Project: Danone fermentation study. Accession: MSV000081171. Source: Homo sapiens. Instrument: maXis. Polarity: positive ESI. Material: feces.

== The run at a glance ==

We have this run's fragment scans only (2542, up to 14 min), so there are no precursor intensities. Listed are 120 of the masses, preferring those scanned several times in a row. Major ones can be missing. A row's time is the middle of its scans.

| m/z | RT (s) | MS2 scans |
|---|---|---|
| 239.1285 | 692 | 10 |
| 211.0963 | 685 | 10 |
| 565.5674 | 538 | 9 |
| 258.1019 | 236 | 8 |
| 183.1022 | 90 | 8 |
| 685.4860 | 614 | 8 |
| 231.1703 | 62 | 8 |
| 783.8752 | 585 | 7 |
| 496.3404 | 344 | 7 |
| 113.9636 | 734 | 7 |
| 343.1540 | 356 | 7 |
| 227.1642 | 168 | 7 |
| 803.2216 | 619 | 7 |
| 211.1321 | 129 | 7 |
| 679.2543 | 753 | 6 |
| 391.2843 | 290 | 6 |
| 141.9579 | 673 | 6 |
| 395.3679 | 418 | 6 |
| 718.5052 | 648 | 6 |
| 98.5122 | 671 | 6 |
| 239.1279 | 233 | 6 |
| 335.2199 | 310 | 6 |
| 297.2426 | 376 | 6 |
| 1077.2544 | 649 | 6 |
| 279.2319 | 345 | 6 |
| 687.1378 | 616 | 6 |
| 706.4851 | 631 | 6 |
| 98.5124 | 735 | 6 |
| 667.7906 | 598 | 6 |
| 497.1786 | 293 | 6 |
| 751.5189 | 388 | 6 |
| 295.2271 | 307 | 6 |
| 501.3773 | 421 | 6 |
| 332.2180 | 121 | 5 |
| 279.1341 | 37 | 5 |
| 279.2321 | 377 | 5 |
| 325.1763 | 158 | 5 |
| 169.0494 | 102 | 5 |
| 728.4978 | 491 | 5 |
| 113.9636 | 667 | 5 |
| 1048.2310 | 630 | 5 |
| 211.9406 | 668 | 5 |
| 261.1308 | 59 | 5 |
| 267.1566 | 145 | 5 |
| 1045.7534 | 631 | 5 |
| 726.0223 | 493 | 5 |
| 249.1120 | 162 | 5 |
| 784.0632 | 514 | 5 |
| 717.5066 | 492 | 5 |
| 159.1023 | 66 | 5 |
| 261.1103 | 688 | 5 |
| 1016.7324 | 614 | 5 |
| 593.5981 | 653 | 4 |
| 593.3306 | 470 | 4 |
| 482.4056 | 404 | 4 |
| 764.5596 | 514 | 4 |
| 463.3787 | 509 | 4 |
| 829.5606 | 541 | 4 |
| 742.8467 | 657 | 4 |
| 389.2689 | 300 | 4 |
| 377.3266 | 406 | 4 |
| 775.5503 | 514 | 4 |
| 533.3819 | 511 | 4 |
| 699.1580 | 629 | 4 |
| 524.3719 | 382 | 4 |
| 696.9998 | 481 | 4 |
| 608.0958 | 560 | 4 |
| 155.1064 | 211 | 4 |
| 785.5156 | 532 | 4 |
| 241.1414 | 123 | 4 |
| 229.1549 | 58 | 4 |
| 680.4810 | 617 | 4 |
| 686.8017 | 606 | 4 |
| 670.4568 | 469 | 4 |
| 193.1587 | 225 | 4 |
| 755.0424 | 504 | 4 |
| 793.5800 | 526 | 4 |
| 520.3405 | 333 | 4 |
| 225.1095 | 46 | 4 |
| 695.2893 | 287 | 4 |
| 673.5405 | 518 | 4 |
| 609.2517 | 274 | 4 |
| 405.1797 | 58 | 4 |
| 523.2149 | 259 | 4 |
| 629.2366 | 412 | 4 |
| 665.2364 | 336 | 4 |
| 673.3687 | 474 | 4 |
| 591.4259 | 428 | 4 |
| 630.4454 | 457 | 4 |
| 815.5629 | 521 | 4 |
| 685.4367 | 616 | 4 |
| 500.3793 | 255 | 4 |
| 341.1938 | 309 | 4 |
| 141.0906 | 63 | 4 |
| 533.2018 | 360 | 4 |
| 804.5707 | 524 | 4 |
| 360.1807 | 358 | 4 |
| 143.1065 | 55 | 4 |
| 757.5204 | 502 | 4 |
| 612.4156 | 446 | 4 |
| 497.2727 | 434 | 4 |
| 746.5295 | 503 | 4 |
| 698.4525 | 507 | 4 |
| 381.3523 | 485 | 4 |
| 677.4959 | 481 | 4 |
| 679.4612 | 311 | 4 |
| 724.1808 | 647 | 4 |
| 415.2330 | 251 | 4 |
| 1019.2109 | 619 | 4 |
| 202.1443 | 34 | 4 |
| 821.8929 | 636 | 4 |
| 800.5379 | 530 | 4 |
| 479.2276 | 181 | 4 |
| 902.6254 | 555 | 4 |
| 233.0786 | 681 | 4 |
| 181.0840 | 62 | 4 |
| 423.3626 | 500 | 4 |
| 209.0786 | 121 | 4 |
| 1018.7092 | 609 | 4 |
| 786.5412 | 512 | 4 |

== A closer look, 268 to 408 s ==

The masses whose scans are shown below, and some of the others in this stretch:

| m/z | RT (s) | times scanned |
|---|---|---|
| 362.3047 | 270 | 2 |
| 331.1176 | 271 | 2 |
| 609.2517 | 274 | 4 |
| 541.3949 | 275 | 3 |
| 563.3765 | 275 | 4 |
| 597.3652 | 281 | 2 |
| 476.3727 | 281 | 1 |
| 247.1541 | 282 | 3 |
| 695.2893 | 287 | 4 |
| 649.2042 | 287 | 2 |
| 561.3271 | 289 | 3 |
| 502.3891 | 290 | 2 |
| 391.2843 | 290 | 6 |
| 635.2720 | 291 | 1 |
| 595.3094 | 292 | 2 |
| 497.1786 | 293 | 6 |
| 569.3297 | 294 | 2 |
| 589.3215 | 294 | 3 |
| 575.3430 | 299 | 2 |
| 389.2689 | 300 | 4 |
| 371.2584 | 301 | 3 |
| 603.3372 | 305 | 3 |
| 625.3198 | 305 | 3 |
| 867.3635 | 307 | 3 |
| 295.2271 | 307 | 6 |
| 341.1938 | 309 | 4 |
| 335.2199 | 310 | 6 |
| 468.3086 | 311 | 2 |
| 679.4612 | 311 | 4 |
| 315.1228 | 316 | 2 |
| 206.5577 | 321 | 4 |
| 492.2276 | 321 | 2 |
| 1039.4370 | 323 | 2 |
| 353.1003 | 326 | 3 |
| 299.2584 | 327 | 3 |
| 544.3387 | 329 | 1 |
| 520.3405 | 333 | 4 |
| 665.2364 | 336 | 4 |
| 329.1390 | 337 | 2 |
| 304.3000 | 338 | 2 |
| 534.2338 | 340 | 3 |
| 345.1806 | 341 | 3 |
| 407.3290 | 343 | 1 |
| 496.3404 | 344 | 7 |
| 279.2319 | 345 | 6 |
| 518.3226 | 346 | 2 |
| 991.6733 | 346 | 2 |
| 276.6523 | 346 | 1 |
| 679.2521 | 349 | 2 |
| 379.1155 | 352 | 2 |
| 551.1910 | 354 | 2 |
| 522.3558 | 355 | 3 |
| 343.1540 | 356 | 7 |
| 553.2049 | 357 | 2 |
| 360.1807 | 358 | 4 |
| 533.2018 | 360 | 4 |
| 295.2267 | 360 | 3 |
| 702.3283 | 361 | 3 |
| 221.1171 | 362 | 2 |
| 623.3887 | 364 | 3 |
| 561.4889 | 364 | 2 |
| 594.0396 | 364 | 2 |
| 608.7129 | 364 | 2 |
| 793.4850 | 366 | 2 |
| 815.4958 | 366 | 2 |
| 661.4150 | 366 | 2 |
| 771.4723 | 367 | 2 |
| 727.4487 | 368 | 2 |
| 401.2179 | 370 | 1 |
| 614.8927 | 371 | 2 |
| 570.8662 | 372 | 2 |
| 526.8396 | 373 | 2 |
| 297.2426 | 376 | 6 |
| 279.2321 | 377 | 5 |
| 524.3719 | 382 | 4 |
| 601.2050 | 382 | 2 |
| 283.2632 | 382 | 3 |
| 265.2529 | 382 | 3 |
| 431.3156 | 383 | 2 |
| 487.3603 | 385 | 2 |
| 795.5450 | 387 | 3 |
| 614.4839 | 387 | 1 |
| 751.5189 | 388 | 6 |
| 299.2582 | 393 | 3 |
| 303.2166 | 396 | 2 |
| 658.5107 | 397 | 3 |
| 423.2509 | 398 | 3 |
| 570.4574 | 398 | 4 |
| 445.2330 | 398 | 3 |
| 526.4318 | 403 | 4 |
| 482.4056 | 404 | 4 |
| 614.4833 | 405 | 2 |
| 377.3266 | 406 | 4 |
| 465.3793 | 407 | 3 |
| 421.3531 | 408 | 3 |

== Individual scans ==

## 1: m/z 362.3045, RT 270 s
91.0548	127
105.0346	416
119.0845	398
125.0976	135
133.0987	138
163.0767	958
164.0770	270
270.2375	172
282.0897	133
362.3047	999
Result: Tentative composition C23H40NO2+.

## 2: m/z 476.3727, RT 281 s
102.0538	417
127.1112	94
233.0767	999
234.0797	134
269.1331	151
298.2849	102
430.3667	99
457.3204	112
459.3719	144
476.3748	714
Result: Tentative composition C29H50NO4+.

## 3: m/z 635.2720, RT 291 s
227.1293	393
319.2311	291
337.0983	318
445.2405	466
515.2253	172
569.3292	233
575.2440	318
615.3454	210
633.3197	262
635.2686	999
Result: Unassigned.

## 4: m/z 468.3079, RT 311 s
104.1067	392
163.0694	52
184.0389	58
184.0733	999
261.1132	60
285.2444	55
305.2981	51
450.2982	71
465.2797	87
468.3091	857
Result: LPC 14:0, C22H46NO7P, [M+H]+; lysophosphatidylcholine by its class-specific fragments.
Annotated peaks:
- m/z 468.3091 C22H47NO7P+ precursor
- m/z 450.2982 C22H45NO6P+ loss of H2O
- m/z 184.0733 C5H15NO4P+
- m/z 104.1067 C5H14NO+

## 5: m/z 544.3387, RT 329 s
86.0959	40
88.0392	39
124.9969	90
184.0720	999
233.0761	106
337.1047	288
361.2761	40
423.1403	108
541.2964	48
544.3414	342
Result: The ion is C28H51NO7P+. Estimated probability 0.99. Class: Glycerophospholipids.
Annotated peaks:
- m/z 544.3414 C28H51NO7P+ precursor
- m/z 86.0959 C5H12N+

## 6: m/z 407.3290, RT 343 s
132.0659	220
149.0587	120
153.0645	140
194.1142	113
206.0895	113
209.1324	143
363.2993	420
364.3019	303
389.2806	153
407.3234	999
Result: Small ions: 132.0659 C5H10NO3+.

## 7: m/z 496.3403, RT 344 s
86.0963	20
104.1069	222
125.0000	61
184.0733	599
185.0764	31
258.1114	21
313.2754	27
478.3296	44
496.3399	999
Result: LPC 16:0, C24H50NO7P, [M+H]+; lysophosphatidylcholine by its class-specific fragments. The spectrum gives chain length, not branching or attachment site.
Annotated peaks:
- m/z 496.3399 C24H51NO7P+ precursor
- m/z 478.3296 C24H49NO6P+ loss of H2O
- m/z 184.0733 C5H15NO4P+
- m/z 125.0000 C2H6O4P+
- m/z 104.1069 C5H14NO+

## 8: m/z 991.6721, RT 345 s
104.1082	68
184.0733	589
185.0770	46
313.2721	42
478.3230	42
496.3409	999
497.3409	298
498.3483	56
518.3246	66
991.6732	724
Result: Elutes with scan 7, and the two masses fit one molecule, C24H50NO7P, as [M+H]+ there and [2M+H]+ here. That would make the ion C48H101N2O14P2+.
Annotated peaks:
- m/z 991.6732 C48H101N2O14P2+ precursor
- m/z 313.2721 C19H37O3+
- m/z 184.0733 C5H15NO4P+

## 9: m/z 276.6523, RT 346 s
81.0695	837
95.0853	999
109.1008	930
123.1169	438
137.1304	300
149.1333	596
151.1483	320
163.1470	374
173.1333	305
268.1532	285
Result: No annotation.

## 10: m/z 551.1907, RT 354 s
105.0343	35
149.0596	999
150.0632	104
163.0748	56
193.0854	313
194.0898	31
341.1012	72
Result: Likely formula C30H30O10 ([M+H]+, ion C30H31O10+). Estimated probability 0.98. Class: Benzene and substituted derivatives.
Annotated peaks:
- m/z 341.1012 C19H17O6+
- m/z 193.0854 C11H13O3+
- m/z 163.0748 C10H11O2+
- m/z 149.0596 C9H9O2+
Structure candidates for C30H30O10 [M+H]+, most likely first:
- O=C(OCCOCCOC(=O)c1ccccc1C(=O)OCCOCCOC(=O)c1ccccc1)c1ccccc1 (in silico), p=22%
- not listed, p=78%

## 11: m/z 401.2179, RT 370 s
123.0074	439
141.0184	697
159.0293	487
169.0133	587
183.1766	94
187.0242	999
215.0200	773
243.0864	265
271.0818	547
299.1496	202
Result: Likely formula C20H32O8 ([M+H]+, ion C20H33O8+). Estimated probability 0.96. Class: Carboxylic acids and derivatives.
Annotated peaks:
- m/z 299.1496 C15H23O6+
- m/z 271.0818 C12H15O7+
- m/z 243.0864 C11H15O6+
- m/z 187.0242 C7H7O6+
- m/z 169.0133 C7H5O5+
- m/z 159.0293 C6H7O5+
- m/z 141.0184 C6H5O4+

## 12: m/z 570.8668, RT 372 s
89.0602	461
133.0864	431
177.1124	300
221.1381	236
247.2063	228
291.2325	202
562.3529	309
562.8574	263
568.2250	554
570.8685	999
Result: Small ions: 133.0864 C6H13O3+, 89.0602 C4H9O2+. Often a marker: 133.0864 (polyethylene glycol unit), 89.0602 (polyethylene glycol unit); isomers are possible.

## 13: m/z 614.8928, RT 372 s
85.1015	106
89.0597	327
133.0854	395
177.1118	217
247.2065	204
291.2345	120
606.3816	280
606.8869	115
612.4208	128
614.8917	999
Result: Small ions: 89.0597 C4H9O2+, 85.1015 C6H13+. Often a marker: 89.0597 (polyethylene glycol unit); isomers are possible.

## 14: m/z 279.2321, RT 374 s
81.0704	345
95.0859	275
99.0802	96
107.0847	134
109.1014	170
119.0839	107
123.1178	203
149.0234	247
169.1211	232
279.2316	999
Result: The ion is C18H31O2+.

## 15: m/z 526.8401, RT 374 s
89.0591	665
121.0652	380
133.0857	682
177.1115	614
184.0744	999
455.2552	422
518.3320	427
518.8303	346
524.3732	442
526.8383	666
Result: Small ions: 133.0857 C6H13O3+, 121.0652 C8H9O+, 89.0591 C4H9O2+. Often a marker: 133.0857 (polyethylene glycol unit), 89.0591 (polyethylene glycol unit); isomers are possible.

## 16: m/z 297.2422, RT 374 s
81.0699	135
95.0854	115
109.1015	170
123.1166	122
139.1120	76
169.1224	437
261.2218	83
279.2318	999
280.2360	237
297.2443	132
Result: The ion is C18H33O3+. Estimated probability 1.00.
Annotated peaks:
- m/z 297.2443 C18H33O3+ precursor
- m/z 279.2318 C18H31O2+ loss of H2O
- m/z 261.2218 C18H29O+ loss of 2 H2O
- m/z 169.1224 C10H17O2+
- m/z 139.1120 C9H15O+
- m/z 123.1166 C9H15+
- m/z 109.1015 C8H13+
- m/z 95.0854 C7H11+
- m/z 81.0699 C6H9+

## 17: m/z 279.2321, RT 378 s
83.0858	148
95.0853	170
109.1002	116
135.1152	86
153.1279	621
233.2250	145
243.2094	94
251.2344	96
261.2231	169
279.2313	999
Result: The ion is C18H31O2+. This scan alone may not settle the call. Estimated probability 0.98.
Annotated peaks:
- m/z 279.2313 C18H31O2+ precursor
- m/z 153.1279 C10H17O+
- m/z 109.1002 C8H13+
- m/z 95.0853 C7H11+
- m/z 83.0858 C6H11+

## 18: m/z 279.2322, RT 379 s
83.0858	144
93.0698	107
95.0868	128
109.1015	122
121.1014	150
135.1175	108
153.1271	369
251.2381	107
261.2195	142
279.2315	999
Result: The ion is C18H31O2+. This scan alone may not settle the call. Estimated probability 0.98.
Annotated peaks:
- m/z 279.2315 C18H31O2+ precursor
- m/z 153.1271 C10H17O+
- m/z 135.1175 C10H15+
- m/z 121.1014 C9H13+
- m/z 109.1015 C8H13+
- m/z 93.0698 C7H9+
- m/z 83.0858 C6H11+

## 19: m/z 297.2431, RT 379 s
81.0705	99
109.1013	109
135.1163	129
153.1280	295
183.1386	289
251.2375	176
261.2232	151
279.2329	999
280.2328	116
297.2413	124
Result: Likely formula C18H32O3 ([M+H]+, ion C18H33O3+).

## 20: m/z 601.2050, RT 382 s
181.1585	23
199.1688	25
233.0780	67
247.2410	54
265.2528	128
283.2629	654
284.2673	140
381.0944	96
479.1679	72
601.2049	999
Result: Tentative composition C32H34NaO10+. This scan alone may not settle the call.

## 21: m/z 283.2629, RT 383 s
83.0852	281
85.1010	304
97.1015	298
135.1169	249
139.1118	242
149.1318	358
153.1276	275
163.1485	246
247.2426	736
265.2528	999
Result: The ion is C18H35O2+. May be an in-source fragment. Estimated probability 1.00.
Annotated peaks:
- m/z 265.2528 C18H33O+ loss of H2O
- m/z 247.2426 C18H31+ loss of 2 H2O
- m/z 153.1276 C10H17O+
- m/z 149.1318 C11H17+
- m/z 139.1118 C9H15O+
- m/z 135.1169 C10H15+
- m/z 97.1015 C7H13+
- m/z 85.1010 C6H13+
- m/z 83.0852 C6H11+

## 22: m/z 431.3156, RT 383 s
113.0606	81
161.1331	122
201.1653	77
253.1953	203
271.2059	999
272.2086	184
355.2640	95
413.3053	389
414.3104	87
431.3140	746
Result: Likely formula C27H42O4 ([M+H]+, ion C27H43O4+). Estimated probability 0.97. Class: Steroids and steroid derivatives.
Annotated peaks:
- m/z 413.3053 C27H41O3+ loss of H2O
- m/z 355.2640 C24H35O2+ loss of C3H8O2
- m/z 271.2059 C19H27O+
- m/z 253.1953 C19H25+
- m/z 161.1331 C12H17+
- m/z 113.0606 C6H9O2+

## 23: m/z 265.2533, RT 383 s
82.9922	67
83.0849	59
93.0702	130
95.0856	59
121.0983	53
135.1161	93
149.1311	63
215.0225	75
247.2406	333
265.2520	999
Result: Tentative composition C18H33O+. May be an in-source fragment.

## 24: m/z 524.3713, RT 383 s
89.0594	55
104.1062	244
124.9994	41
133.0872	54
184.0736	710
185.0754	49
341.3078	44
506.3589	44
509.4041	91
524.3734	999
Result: Level 3: LPC 18:0 | C26H54NO7P | [M+H]+.
Annotated peaks:
- m/z 524.3734 C26H55NO7P+ precursor
- m/z 506.3589 C26H53NO6P+ loss of H2O
- m/z 184.0736 C5H15NO4P+
- m/z 124.9994 C2H6O4P+
- m/z 104.1062 C5H14NO+

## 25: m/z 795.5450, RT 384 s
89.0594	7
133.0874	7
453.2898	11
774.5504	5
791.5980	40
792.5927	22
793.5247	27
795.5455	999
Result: Tentative composition C39H80NaO14+. This ion alone may not settle the call.

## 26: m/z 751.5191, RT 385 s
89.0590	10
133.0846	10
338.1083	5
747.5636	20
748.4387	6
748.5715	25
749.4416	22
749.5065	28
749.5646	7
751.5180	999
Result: Tentative composition C37H76NaO13+. This ion alone may not settle the call.

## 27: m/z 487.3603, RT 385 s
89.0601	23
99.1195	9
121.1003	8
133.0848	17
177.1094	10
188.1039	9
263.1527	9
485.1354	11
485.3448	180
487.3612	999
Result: Tentative composition C25H52NaO7+. This ion alone may not settle the call.

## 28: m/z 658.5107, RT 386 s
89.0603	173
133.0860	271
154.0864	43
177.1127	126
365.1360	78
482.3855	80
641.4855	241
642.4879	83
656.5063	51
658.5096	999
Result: [M+NH4]+ of C33H68O11; a weak lead is C13-Alcohol-10-ethoxylate, CCCCCCCCCCCCCOCCOCCOCCOCCOCCOCCOCCOCCOCCOCCO or something close to it. Estimated probability 0.51. Class: Organooxygen compounds.
Annotated peaks:
- m/z 658.5096 C33H72NO11+ precursor
- m/z 641.4855 C33H69O11+ loss of NH3
- m/z 177.1127 C8H17O4+
- m/z 154.0864 C8H12NO2+
- m/z 133.0860 C6H13O3+
- m/z 89.0603 C4H9O2+
Structure candidates for C33H68O11 [M+NH4]+, most likely first:
- C13-Alcohol-10-ethoxylate, CCCCCCCCCCCCCOCCOCCOCCOCCOCCOCCOCCOCCOCCOCCO, p=40%
- CC(C)CCCCCCCCCCOCCOCCOCCOCCOCCOCCOCCOCCOCCOCCO, p=7%
- not listed, p=53%

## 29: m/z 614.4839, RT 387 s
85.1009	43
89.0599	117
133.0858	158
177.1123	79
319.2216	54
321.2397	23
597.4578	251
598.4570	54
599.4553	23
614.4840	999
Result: [M+NH4]+ of C31H64O10; a weak lead is CCCCCCCCCCCCCOCCOCCOCCOCCOCCOCCOCCOCCOCCO or something close to it. Estimated probability 0.51. Class: Organooxygen compounds.
Annotated peaks:
- m/z 597.4578 C31H65O10+ loss of NH3
- m/z 177.1123 C8H17O4+
- m/z 133.0858 C6H13O3+
- m/z 89.0599 C4H9O2+
- m/z 85.1009 C6H13+
Structure candidates for C31H64O10 [M+NH4]+, most likely first:
- CCCCCCCCCCCCCOCCOCCOCCOCCOCCOCCOCCOCCOCCO, p=37%
- CC(C)CCCCCCCCCCOCCOCCOCCOCCOCCOCCOCCOCCOCCO, p=6%
- CCCCCCCCCCC(C)COCCOCCOCCOCCOCCOCCOCCOCCOCCO, p=4%
- not listed, p=53%

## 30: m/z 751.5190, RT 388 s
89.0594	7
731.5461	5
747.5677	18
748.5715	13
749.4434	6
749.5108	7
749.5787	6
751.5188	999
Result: Tentative composition C37H76NaO13+. This ion alone may not settle the call.

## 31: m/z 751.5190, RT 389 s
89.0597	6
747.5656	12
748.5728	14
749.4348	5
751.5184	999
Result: Tentative composition C37H76NaO13+. This ion alone may not settle the call.

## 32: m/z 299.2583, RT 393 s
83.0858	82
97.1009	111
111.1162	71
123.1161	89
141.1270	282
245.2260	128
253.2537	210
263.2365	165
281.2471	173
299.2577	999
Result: Likely formula C18H34O3 ([M+H]+, ion C18H35O3+). Estimated probability 0.89. Class: Fatty Acyls.
Annotated peaks:
- m/z 299.2577 C18H35O3+ precursor
- m/z 281.2471 C18H33O2+ loss of H2O
- m/z 263.2365 C18H31O+ loss of 2 H2O
- m/z 245.2260 C18H29+ loss of 3 H2O
- m/z 141.1270 C9H17O+
- m/z 123.1161 C9H15+
- m/z 111.1162 C8H15+
- m/z 97.1009 C7H13+
- m/z 83.0858 C6H11+
Structure candidates for C18H34O3 [M+H]+, most likely first:
- 10-Oxooctadecanoic acid, CCCCCCCCC(=O)CCCCCCCCC(=O)O, p=26%
- FA 18:1+1O, CCCCCCCCC1OC1CCCCCCCC(=O)O, p=5%
- not listed, p=69%

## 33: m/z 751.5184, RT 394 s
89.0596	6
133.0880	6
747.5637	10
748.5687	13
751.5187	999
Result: The ion is C37H76NaO13+. This ion alone may not settle the call.

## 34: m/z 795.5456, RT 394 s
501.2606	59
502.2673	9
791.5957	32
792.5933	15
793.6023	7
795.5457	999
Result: Tentative composition C39H80NaO14+. This ion alone may not settle the call.

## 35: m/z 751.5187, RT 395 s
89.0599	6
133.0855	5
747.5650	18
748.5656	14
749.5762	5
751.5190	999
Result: The ion is C37H76NaO13+. This ion alone may not settle the call.

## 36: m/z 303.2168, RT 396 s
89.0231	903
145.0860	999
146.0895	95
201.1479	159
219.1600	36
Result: Likely dibutyl 2-butoxybutanedioate, CCCCOC(=O)CC(OCCCC)C(=O)OCCCC (C16H30O5, [M+H]+). Estimated probability 0.72.
Annotated peaks:
- m/z 201.1479 C11H21O3+
- m/z 145.0860 C7H13O3+
- m/z 89.0231 C3H5O3+
Structure candidates for C16H30O5 [M+H]+, most likely first:
- dibutyl 2-butoxybutanedioate, CCCCOC(=O)CC(OCCCC)C(=O)OCCCC, p=72%
- bis(2-methylpropyl) 2-(2-methylpropoxy)butanedioate, CC(C)COC(=O)CC(OCC(C)C)C(=O)OCC(C)C, p=3%
- not listed, p=25%

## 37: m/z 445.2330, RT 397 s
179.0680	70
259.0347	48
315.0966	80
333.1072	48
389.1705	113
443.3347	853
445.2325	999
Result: Tentative composition C20H39NaO7P+.

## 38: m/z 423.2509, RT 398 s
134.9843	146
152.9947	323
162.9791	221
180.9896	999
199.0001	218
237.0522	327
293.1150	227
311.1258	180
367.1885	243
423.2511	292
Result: Likely dibutyl 2-dibutoxyphosphorylbutanedioate, CCCCOC(=O)CC(C(=O)OCCCC)P(=O)(OCCCC)OCCCC (C20H39O7P, [M+H]+). Estimated probability 0.76.
Annotated peaks:
- m/z 423.2511 C20H40O7P+ precursor
- m/z 367.1885 C16H32O7P+ loss of C4H8
- m/z 311.1258 C12H24O7P+
- m/z 293.1150 C12H22O6P+
- m/z 237.0522 C8H14O6P+
- m/z 199.0001 C4H8O7P+
- m/z 180.9896 C4H6O6P+
- m/z 162.9791 C4H4O5P+
- m/z 152.9947 C3H6O5P+
- m/z 134.9843 C3H4O4P+
Structure candidates for C20H39O7P [M+H]+, most likely first:
- dibutyl 2-dibutoxyphosphorylbutanedioate, CCCCOC(=O)CC(C(=O)OCCCC)P(=O)(OCCCC)OCCCC, p=76%
- not listed, p=24%

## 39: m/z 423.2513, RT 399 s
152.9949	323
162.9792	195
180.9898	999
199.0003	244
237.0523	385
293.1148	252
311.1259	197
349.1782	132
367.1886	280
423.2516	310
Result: Likely dibutyl 2-dibutoxyphosphorylbutanedioate, CCCCOC(=O)CC(C(=O)OCCCC)P(=O)(OCCCC)OCCCC (C20H39O7P, [M+H]+). Estimated probability 0.76.
Annotated peaks:
- m/z 423.2516 C20H40O7P+ precursor
- m/z 367.1886 C16H32O7P+ loss of C4H8
- m/z 349.1782 C16H30O6P+ loss of C4H10O
- m/z 311.1259 C12H24O7P+
- m/z 293.1148 C12H22O6P+
- m/z 237.0523 C8H14O6P+
- m/z 199.0003 C4H8O7P+
- m/z 180.9898 C4H6O6P+
- m/z 162.9792 C4H4O5P+
- m/z 152.9949 C3H6O5P+
Structure candidates for C20H39O7P [M+H]+, most likely first:
- dibutyl 2-dibutoxyphosphorylbutanedioate, CCCCOC(=O)CC(C(=O)OCCCC)P(=O)(OCCCC)OCCCC, p=76%
- not listed, p=24%

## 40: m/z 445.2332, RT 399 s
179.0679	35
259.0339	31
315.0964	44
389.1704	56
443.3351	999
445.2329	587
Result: Comes out with scan 38, and the two masses fit one molecule, C20H39O7P, as [M+H]+ there and [M+Na]+ here. The ion is then C20H39NaO7P+.

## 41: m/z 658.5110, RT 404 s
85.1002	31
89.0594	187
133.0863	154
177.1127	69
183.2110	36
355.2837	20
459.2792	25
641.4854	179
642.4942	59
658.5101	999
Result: [M+NH4]+ of C33H68O11; a weak lead is C13-Alcohol-10-ethoxylate, CCCCCCCCCCCCCOCCOCCOCCOCCOCCOCCOCCOCCOCCOCCO or something close to it. Estimated probability 0.52. Class: Organooxygen compounds.
Annotated peaks:
- m/z 658.5101 C33H72NO11+ precursor
- m/z 641.4854 C33H69O11+ loss of NH3
- m/z 459.2792 C20H43O11+
- m/z 355.2837 C21H39O4+
- m/z 183.2110 C13H27+
- m/z 177.1127 C8H17O4+
- m/z 133.0863 C6H13O3+
- m/z 89.0594 C4H9O2+
- m/z 85.1002 C6H13+
Structure candidates for C33H68O11 [M+NH4]+, most likely first:
- C13-Alcohol-10-ethoxylate, CCCCCCCCCCCCCOCCOCCOCCOCCOCCOCCOCCOCCOCCOCCO, p=40%
- CC(C)CCCCCCCCCCOCCOCCOCCOCCOCCOCCOCCOCCOCCOCCO, p=7%
- not listed, p=53%

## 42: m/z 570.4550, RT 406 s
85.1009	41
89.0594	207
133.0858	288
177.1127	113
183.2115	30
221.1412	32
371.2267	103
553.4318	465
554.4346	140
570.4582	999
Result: Likely formula C29H60O9 ([M+NH4]+, ion C29H64NO9+). Estimated probability 0.97. Class: Organooxygen compounds.
Annotated peaks:
- m/z 570.4582 C29H64NO9+ precursor
- m/z 553.4318 C29H61O9+ loss of NH3
- m/z 371.2267 C16H35O9+
- m/z 183.2115 C13H27+
- m/z 177.1127 C8H17O4+
- m/z 133.0858 C6H13O3+
- m/z 89.0594 C4H9O2+
- m/z 85.1009 C6H13+
Structure candidates for C29H60O9 [M+NH4]+, most likely first:
- CCCCCCCCCCCCCOCCOCCOCCOCCOCCOCCOCCOCCO, p=33%
- CC(C)CCCCCCCCCCOCCOCCOCCOCCOCCOCCOCCOCCO, p=7%
- not listed, p=60%

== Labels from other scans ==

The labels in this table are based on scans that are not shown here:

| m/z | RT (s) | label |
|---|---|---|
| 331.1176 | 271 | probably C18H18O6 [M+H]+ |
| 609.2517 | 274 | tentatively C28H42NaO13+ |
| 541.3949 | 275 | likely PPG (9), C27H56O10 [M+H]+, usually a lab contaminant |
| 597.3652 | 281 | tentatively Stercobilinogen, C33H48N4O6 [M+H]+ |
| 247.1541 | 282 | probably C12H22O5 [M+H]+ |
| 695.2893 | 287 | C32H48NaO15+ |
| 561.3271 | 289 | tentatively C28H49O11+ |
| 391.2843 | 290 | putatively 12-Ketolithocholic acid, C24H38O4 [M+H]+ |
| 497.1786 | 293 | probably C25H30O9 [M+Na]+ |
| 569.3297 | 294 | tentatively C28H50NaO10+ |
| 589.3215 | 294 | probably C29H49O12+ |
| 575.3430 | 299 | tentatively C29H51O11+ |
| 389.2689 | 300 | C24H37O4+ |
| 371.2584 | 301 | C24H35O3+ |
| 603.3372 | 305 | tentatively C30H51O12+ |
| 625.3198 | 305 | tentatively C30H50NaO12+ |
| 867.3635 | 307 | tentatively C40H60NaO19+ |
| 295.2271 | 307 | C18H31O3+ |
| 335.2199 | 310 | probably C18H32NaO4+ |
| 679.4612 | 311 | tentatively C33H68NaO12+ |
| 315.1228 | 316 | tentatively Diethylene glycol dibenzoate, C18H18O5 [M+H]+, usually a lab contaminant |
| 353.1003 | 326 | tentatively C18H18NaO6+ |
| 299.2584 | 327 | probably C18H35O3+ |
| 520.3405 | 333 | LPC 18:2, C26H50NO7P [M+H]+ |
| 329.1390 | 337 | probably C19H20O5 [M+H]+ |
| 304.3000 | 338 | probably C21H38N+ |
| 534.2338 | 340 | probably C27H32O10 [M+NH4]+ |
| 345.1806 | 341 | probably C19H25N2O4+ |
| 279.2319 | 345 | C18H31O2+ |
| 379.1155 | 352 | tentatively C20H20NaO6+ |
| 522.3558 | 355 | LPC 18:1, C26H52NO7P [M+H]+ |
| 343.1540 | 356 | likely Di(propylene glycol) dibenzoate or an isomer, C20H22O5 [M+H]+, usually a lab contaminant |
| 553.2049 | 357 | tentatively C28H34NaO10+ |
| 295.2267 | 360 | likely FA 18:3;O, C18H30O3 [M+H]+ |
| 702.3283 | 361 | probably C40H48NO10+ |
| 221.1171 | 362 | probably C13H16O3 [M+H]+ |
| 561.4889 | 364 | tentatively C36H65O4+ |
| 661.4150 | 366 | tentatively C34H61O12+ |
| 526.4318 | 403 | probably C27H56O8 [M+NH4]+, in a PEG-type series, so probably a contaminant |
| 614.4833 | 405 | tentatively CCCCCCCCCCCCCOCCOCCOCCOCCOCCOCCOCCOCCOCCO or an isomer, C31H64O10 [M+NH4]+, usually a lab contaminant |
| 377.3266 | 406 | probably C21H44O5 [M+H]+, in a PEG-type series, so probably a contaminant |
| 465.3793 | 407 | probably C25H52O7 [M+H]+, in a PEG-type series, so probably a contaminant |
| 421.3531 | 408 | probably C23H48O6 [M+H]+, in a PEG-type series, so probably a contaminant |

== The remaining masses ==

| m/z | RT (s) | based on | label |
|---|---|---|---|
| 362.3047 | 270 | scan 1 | tentatively C23H40NO2+ |
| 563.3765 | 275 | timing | probably [M+Na]+ of the molecule that gives 541.3949 (likely PPG (9)), usually a lab contaminant |
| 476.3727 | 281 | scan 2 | tentatively C29H50NO4+ |
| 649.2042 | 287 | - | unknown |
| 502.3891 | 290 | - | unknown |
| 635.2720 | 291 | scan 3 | unknown |
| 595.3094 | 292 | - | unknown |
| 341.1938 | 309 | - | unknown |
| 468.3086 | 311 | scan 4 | LPC 14:0, C22H46NO7P [M+H]+ |
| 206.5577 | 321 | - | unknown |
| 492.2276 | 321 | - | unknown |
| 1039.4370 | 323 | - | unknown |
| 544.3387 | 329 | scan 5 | C28H51NO7P+ |
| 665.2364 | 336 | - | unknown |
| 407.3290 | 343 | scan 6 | unknown |
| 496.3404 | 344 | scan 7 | LPC 16:0, C24H50NO7P [M+H]+ |
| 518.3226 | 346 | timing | probably [M+Na]+ of the molecule that gives 496.3404 (LPC 16:0) |
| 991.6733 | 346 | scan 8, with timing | probably [2M+H]+ of the molecule that gives 496.3404 (LPC 16:0) |
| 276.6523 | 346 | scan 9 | unknown |
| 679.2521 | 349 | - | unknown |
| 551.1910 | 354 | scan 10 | probably C30H30O10 [M+H]+ |
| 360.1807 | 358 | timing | probably [M+NH4]+ of the molecule that gives 343.1540 (likely Di(propylene glycol) dibenzoate or an isomer), usually a lab contaminant |
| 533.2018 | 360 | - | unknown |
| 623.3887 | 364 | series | likely an ethoxylated polymer, one of a series 44.026 Da apart in neutral mass |
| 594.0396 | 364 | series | likely an ethoxylated polymer, one of a series 44.026 Da apart in neutral mass |
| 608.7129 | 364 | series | likely an ethoxylated polymer, one of a series 44.026 Da apart in neutral mass |
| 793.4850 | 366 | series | likely an ethoxylated polymer, one of a series 44.026 Da apart in neutral mass |
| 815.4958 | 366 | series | likely an ethoxylated polymer, one of a series 44.026 Da apart in neutral mass |
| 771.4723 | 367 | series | likely an ethoxylated polymer, one of a series 44.026 Da apart in neutral mass |
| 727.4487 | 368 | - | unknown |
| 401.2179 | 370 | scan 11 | probably C20H32O8 [M+H]+ |
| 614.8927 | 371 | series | likely an ethoxylated polymer, one of a series 44.026 Da apart in neutral mass |
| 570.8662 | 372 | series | likely an ethoxylated polymer, one of a series 44.026 Da apart in neutral mass |
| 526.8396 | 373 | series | likely an ethoxylated polymer, one of a series 44.026 Da apart in neutral mass |
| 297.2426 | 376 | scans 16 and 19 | probably C18H32O3 [M+H]+ |
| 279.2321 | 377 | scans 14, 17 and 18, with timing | probably [M+H-H2O]+ of the molecule that gives 297.2426 (C18H32O3) |
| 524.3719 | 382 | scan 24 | LPC 18:0, C26H54NO7P [M+H]+ |
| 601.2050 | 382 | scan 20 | tentatively C32H34NaO10+ |
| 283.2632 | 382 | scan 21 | C18H35O2+ |
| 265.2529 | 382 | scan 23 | tentatively C18H33O+ |
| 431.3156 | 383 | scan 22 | probably C27H42O4 [M+H]+ |
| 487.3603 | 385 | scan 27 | tentatively C25H52NaO7+ |
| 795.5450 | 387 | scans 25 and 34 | tentatively C39H80NaO14+ |
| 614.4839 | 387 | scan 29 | tentatively CCCCCCCCCCCCCOCCOCCOCCOCCOCCOCCOCCOCCOCCO or an isomer, C31H64O10 [M+NH4]+, usually a lab contaminant |
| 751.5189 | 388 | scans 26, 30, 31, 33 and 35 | tentatively C37H76NaO13+ |
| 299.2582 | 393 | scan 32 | probably C18H34O3 [M+H]+ |
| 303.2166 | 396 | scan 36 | likely dibutyl 2-butoxybutanedioate, C16H30O5 [M+H]+, usually a lab contaminant |
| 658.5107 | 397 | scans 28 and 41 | tentatively C13-Alcohol-10-ethoxylate or an isomer, C33H68O11 [M+NH4]+, usually a lab contaminant |
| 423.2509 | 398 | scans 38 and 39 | likely dibutyl 2-dibutoxyphosphorylbutanedioate, C20H39O7P [M+H]+, usually a lab contaminant |
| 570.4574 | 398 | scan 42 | probably C29H60O9 [M+NH4]+, in a PEG-type series, so probably a contaminant |
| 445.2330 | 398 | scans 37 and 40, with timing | probably [M+Na]+ of the molecule that gives 423.2509 (likely dibutyl 2-dibutoxyphosphorylbutanedioate), usually a lab contaminant |
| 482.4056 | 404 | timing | probably [M+NH4]+ of the molecule that gives 465.3793 (C25H52O7), in a PEG-type series, so probably a contaminant |

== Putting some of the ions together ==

- At 275 s, 2 masses probably come from one molecule, likely PPG (9) (C27H56O10), usually a lab contaminant: 541.3949 [M+H]+ and 563.3765 [M+Na]+.
- At 344 s, 3 masses probably come from one molecule, LPC 16:0 (C24H50NO7P): 496.3404 [M+H]+, 518.3226 [M+Na]+ and 991.6733 [2M+H]+.
- At 356 s, 2 masses probably come from one molecule, likely Di(propylene glycol) dibenzoate or an isomer (C20H22O5), usually a lab contaminant: 343.1540 [M+H]+ and 360.1807 [M+NH4]+.
- At 376 s, 2 masses probably come from one molecule, C18H32O3: 297.2426 [M+H]+ and 279.2321 [M+H-H2O]+.
- At 398 s, 2 masses probably come from one molecule, likely dibutyl 2-dibutoxyphosphorylbutanedioate (C20H39O7P), usually a lab contaminant: 423.2509 [M+H]+ and 445.2330 [M+Na]+.
- At 407 s, 2 masses probably come from one molecule, C25H52O7, in a PEG-type series, so probably a contaminant: 465.3793 [M+H]+ and 482.4056 [M+NH4]+.